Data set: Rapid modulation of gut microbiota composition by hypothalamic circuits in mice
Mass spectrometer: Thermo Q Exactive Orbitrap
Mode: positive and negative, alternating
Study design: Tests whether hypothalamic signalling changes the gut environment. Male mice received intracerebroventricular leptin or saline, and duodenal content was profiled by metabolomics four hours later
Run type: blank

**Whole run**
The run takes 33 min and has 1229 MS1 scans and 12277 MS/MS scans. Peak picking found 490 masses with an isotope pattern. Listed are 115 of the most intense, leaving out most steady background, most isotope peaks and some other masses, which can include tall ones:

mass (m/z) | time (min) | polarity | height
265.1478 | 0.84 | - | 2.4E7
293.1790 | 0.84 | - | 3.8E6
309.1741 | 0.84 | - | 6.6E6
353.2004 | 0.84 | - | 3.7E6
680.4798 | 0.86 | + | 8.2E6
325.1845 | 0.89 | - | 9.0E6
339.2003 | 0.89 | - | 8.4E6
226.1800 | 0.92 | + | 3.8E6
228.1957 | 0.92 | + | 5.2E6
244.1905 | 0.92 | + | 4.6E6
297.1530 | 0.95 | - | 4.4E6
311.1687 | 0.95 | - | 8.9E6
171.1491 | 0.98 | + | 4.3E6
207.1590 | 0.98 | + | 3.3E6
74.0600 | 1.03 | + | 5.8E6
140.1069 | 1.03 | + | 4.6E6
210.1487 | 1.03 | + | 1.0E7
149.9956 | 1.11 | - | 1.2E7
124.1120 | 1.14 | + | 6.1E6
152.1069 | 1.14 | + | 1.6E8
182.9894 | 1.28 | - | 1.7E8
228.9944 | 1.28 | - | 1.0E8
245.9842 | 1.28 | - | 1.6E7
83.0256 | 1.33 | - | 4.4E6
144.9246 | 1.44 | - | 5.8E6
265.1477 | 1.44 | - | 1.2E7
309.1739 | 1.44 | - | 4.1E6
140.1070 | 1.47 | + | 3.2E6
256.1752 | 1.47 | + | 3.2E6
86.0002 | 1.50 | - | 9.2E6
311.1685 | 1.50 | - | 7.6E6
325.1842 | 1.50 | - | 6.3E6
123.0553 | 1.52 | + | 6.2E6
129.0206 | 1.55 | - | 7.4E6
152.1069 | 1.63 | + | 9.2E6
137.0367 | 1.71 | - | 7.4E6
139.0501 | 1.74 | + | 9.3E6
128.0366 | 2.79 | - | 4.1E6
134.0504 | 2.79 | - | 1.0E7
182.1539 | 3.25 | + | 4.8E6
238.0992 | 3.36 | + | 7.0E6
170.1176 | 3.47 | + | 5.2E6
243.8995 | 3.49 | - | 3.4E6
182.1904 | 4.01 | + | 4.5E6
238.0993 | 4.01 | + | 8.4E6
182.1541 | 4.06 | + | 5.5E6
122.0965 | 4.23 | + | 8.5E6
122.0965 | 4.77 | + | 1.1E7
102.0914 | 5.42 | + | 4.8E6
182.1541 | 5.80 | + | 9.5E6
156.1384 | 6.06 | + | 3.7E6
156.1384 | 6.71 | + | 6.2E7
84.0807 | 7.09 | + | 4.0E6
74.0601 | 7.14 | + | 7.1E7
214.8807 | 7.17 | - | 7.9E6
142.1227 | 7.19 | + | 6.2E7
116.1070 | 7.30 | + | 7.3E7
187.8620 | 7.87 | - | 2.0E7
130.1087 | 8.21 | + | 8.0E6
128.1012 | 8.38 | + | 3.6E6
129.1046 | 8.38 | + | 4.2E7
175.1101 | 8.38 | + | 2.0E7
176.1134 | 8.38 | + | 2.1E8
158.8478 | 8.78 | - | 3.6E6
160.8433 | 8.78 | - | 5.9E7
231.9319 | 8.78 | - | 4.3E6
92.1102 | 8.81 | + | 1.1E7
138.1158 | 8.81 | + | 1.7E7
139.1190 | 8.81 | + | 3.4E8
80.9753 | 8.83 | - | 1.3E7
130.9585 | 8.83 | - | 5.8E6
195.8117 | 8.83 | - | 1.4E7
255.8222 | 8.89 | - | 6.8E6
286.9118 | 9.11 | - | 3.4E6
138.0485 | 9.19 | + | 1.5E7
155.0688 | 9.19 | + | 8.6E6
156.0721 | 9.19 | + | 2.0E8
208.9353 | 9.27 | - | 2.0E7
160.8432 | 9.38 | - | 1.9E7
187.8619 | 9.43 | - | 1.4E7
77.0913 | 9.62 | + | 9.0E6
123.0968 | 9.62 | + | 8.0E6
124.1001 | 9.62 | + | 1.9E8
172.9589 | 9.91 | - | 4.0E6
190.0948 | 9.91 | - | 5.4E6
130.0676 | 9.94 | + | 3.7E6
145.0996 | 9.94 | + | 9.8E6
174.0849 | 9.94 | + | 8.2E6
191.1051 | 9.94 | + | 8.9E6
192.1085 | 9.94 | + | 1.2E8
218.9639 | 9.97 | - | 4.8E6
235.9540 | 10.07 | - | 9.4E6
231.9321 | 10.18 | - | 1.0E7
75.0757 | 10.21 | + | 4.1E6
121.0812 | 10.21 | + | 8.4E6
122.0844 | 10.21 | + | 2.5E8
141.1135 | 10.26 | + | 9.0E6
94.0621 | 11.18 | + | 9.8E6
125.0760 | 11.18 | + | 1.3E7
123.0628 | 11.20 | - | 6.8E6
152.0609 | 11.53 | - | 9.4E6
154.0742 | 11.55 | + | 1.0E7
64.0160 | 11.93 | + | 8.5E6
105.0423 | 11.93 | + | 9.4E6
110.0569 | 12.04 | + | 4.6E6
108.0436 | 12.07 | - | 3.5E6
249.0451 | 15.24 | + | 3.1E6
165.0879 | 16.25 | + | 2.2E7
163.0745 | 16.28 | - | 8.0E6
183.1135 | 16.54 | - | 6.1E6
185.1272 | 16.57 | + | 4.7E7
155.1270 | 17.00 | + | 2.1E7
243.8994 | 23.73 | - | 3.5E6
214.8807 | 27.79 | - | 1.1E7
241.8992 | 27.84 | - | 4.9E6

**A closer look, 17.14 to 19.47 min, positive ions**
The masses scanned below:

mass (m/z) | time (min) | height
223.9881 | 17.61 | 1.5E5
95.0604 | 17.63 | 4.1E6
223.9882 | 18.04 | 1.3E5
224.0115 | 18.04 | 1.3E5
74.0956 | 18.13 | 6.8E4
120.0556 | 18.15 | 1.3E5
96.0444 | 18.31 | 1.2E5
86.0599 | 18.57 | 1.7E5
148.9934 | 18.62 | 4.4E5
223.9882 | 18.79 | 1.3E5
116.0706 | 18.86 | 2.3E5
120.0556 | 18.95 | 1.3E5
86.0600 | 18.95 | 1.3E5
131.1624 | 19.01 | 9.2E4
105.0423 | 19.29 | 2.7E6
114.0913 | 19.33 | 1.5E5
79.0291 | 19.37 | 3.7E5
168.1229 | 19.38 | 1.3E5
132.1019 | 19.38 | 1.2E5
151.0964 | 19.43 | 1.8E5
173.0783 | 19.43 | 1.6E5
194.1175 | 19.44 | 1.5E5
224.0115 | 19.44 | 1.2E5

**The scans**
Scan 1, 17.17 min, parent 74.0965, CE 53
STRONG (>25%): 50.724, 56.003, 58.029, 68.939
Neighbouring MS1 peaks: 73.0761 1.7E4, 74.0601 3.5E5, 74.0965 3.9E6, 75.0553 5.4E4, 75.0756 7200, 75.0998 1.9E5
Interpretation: The ion is C4H12N+. A better scan would help confirm this. Some main peaks are unassigned, so the spectrum may be mixed.

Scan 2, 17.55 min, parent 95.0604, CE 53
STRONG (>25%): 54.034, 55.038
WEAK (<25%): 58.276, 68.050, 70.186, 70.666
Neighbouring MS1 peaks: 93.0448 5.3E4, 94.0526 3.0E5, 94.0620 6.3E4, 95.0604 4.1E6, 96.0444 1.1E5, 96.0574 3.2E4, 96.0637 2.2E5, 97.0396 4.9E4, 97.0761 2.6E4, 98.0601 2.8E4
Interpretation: The ion is C5H7N2+. Some main peaks are unassigned, so the spectrum may be mixed.

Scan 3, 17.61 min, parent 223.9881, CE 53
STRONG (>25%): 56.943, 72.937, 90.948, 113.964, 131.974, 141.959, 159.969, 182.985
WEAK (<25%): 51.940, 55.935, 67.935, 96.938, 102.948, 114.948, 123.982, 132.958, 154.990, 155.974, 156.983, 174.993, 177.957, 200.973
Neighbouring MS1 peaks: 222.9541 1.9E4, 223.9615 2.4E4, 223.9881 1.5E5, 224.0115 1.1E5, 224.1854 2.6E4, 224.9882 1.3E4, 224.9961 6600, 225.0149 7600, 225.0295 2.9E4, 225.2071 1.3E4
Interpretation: Likely inorganic or metal-containing ion. The spectrum may be mixed.

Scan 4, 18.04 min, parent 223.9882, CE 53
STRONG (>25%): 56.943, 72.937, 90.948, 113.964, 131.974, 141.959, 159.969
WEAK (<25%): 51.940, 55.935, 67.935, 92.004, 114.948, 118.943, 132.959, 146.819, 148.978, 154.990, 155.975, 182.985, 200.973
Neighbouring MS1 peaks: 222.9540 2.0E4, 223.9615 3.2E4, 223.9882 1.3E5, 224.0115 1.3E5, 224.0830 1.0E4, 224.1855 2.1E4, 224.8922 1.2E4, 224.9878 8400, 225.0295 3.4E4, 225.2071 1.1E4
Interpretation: Likely inorganic or metal-containing ion. The spectrum may be mixed.

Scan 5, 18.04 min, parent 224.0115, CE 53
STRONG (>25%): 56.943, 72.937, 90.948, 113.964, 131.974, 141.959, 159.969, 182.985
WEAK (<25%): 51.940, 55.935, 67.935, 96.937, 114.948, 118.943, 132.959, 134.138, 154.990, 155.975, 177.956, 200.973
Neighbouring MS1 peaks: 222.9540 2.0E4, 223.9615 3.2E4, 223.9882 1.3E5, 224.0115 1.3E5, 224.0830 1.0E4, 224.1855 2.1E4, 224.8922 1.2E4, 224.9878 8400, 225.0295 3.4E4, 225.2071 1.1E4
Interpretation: Likely inorganic or metal-containing ion. The spectrum may be mixed.

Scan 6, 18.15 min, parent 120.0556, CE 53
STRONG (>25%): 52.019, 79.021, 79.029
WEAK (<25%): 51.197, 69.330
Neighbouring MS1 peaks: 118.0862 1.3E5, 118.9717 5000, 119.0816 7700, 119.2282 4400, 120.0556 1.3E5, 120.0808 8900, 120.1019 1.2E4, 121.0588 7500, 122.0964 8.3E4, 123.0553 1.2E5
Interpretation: The ion is C6H6N3+.
Fragment ions:
  52.019 C3H2N+
  79.029 C4H3N2+

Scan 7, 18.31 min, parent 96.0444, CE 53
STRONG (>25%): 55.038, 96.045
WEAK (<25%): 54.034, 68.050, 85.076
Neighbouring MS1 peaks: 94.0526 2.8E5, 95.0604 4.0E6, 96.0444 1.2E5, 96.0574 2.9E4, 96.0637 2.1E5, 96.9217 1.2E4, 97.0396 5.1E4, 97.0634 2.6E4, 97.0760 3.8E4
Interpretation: The ion is C5H6NO+. The spectrum may be mixed.

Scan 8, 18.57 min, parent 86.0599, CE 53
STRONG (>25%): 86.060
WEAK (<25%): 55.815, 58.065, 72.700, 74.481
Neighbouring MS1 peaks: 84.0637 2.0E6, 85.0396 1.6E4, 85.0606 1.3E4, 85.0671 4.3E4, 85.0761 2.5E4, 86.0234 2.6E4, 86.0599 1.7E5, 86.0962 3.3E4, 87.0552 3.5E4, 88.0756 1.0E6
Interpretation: Tentative composition C4H8NO+. A better scan would help confirm this.

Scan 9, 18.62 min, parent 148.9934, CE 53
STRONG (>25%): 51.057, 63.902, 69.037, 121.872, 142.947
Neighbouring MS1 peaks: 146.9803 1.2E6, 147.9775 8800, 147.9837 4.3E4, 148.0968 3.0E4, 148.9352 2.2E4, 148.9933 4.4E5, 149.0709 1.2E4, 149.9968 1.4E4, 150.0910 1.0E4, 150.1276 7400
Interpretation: Likely inorganic or metal-containing ion.

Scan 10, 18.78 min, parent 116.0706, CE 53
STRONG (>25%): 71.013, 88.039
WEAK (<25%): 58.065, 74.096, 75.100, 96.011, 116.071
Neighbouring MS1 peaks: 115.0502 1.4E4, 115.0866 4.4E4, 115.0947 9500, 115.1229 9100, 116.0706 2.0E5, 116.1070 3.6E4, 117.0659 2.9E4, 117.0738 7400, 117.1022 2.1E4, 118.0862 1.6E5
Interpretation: C5H10NO2+; most likely C5H9NO2 as [M+H]+. No structure assigned.
Fragment ions:
  58.065 C3H8N+
  71.013 C3H3O2+
  88.039 C3H6NO2+
  116.071 C5H10NO2+ (precursor)
Chance of each structure for C5H9NO2 [M+H]+:
  3-ethoxyprop-2-enamide, CCOC=CC(N)=O 0.11
  something else 0.89

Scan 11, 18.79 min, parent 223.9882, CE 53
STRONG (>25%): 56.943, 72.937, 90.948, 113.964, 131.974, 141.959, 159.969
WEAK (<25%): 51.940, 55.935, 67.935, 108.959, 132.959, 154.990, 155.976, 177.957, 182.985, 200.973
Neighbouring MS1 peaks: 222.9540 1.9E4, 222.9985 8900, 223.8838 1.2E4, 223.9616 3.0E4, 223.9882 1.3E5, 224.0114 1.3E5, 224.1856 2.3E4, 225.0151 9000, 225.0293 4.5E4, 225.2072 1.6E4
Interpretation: Likely inorganic or metal-containing ion. The spectrum may be mixed.

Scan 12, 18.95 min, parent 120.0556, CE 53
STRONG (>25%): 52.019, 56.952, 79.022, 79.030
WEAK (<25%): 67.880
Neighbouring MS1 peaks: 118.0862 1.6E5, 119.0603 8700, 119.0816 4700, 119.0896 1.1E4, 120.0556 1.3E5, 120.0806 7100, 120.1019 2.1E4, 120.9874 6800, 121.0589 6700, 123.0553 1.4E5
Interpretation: Tentative composition C6H6N3+.
Fragment ions:
  52.019 C3H2N+
  79.030 C4H3N2+

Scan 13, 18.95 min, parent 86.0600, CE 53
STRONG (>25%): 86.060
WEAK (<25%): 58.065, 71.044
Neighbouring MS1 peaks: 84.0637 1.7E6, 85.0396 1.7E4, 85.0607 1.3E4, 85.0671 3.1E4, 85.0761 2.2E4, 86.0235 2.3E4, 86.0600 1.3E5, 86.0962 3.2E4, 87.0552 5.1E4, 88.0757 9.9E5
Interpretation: Tentative composition C4H8NO+. A better scan would help confirm this.
Fragment ions:
  58.065 C3H8N+
  86.060 C4H8NO+ (precursor)
Chance of each structure for C4H7NO [M+H]+:
  1,3-dimethylaziridin-2-one, CC1C(=O)N1C 0.15
  3-ethylaziridin-2-one, CCC1NC1=O 0.04
  3,3-dimethylaziridin-2-one, CC1(C)NC1=O 0.03
  something else 0.78

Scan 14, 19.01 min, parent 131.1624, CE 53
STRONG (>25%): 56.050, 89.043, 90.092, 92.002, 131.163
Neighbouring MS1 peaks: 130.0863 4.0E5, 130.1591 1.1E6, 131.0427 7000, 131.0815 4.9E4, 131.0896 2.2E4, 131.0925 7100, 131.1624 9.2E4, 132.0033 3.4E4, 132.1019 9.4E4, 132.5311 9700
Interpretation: Tentative composition C8H20N+. The selected precursor is its M+1 isotope peak. The spectrum may be mixed.

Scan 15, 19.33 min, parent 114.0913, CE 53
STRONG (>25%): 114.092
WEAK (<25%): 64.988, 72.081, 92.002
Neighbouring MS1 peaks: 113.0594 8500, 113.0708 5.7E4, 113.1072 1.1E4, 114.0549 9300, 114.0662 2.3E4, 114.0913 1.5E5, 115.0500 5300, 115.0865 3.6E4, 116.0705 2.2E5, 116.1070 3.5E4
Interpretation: C6H12NO+; most likely C6H11NO as [M+H]+. No structure assigned.

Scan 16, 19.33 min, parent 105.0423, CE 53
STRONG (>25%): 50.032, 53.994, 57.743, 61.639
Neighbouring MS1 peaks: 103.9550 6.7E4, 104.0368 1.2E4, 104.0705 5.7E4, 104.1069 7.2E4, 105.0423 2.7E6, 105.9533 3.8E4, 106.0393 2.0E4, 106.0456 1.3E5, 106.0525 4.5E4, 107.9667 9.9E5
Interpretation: The ion is C4H6N2Na+. Another ion of the same compound would help confirm this. Some main peaks are unassigned, so the spectrum may be mixed.

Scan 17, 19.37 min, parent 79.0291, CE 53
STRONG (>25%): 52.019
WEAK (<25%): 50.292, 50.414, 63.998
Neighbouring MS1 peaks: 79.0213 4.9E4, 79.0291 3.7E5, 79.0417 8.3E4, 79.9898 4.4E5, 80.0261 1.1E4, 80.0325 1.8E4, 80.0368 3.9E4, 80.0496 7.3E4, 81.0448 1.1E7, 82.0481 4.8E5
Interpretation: C4H3N2+; most likely C4H2N2 as [M+H]+. No structure assigned.
Fragment ions:
  52.019 C3H2N+
Chance of each structure for C4H2N2 [M+H]+:
  fumaronitrile, N#CC=CC#N 0.21
  something else 0.79

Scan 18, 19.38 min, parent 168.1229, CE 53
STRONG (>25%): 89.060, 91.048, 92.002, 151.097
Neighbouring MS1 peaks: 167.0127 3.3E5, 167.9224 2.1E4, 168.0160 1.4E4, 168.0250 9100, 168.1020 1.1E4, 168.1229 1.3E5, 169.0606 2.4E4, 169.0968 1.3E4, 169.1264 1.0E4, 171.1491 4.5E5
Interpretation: [M+NH4]+ of C6H14O4; a weak lead is Triethylene glycol, OCCOCCOCCO or something close to it. Likely class: Organooxygen compounds.
Fragment ions:
  89.060 C4H9O2+
  151.097 C6H15O4+
Chance of each structure for C6H14O4 [M+NH4]+:
  Triethylene glycol, OCCOCCOCCO 0.43
  something else 0.57

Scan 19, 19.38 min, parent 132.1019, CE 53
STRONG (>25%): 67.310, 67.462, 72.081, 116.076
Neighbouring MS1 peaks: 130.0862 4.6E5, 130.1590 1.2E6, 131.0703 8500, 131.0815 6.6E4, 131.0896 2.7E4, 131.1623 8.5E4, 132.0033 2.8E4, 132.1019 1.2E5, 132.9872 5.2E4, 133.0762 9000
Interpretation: The ion is C6H14NO2+. A better scan would help confirm this. Some main peaks are unassigned, so the spectrum may be mixed.

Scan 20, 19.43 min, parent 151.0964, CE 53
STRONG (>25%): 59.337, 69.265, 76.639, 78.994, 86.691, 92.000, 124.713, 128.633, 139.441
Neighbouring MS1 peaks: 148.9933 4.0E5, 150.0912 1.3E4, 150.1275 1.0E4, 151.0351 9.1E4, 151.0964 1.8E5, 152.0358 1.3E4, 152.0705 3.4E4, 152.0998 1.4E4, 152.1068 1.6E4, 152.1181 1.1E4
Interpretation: Tentative composition C6H15O4+. A better scan would help confirm this. Some main peaks are unassigned, so the spectrum may be mixed.

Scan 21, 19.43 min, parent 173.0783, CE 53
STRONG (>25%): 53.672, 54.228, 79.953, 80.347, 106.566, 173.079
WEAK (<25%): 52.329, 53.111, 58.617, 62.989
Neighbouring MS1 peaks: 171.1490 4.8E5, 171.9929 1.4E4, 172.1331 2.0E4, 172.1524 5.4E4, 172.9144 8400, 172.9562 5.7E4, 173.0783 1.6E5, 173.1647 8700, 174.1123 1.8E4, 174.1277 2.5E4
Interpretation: The ion is C6H14NaO4+. Another ion of the same compound would help confirm this. Some main peaks are unassigned, so the spectrum may be mixed.

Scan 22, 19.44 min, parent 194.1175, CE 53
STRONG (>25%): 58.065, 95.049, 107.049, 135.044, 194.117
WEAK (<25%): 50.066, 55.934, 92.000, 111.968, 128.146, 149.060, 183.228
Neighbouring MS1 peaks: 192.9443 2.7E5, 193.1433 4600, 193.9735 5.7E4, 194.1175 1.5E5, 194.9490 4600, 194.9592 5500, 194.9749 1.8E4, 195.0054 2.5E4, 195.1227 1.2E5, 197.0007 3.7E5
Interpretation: Precursor loses C2H7N to 149.060, C3H9N to 135.044.

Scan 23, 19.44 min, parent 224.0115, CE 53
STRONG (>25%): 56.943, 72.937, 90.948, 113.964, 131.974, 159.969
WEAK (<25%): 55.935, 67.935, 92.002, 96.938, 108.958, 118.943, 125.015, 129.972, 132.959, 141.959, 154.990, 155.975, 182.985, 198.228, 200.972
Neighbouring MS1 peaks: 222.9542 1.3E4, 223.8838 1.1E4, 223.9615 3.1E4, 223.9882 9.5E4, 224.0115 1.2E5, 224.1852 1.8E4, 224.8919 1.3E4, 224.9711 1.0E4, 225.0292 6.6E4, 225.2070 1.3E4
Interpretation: Likely inorganic or metal-containing ion. The spectrum may be mixed.

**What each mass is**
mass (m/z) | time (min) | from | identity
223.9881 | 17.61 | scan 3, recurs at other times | probably an inorganic or metal-containing ion (perhaps background, or a peak's tail)
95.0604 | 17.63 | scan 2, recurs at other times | probably C5H7N2+ (the spectrum may be mixed) (perhaps background, or a peak's tail)
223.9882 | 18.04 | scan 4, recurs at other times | probably an inorganic or metal-containing ion (perhaps background, or a peak's tail)
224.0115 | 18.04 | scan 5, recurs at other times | probably an inorganic or metal-containing ion (perhaps background, or a peak's tail)
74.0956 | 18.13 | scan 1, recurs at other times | probably C4H12N+ (the spectrum may be mixed) (perhaps background, or a peak's tail)
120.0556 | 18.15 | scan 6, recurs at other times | C6H6N3+ (perhaps background, or a peak's tail)
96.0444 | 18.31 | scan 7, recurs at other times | probably C5H6NO+ (the spectrum may be mixed) (perhaps background, or a peak's tail)
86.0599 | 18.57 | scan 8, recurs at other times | tentatively C4H8NO+ (perhaps background, or a peak's tail)
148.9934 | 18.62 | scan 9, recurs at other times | probably an inorganic or metal-containing ion (perhaps background, or a peak's tail)
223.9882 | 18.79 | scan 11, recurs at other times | probably an inorganic or metal-containing ion (perhaps background, or a peak's tail)
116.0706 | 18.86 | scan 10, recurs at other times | probably C5H9NO2 [M+H]+ (perhaps background, or a peak's tail)
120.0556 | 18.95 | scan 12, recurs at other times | tentatively C6H6N3+ (perhaps background, or a peak's tail)
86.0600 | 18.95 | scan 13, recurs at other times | tentatively C4H8NO+ (perhaps background, or a peak's tail)
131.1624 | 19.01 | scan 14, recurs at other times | perhaps an isotope peak of C8H20N+ (perhaps background, or a peak's tail)
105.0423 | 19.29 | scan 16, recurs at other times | probably C4H6N2Na+ (the spectrum may be mixed) (perhaps background, or a peak's tail)
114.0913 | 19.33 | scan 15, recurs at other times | probably C6H11NO [M+H]+ (perhaps background, or a peak's tail)
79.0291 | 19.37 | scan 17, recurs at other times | probably C4H2N2 [M+H]+ (perhaps background, or a peak's tail)
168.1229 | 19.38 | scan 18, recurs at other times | tentatively Triethylene glycol or an isomer, C6H14O4 [M+NH4]+, usually a lab contaminant (perhaps background, or a peak's tail)
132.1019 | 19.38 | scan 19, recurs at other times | probably C6H14NO2+ (the spectrum may be mixed) (perhaps background, or a peak's tail)
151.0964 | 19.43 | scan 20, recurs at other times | tentatively C6H15O4+ (the spectrum may be mixed) (perhaps background, or a peak's tail)
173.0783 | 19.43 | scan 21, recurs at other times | probably C6H14NaO4+ (the spectrum may be mixed) (perhaps background, or a peak's tail)
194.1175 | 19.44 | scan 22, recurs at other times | unassigned (perhaps background, or a peak's tail)
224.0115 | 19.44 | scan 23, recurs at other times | probably an inorganic or metal-containing ion (perhaps background, or a peak's tail)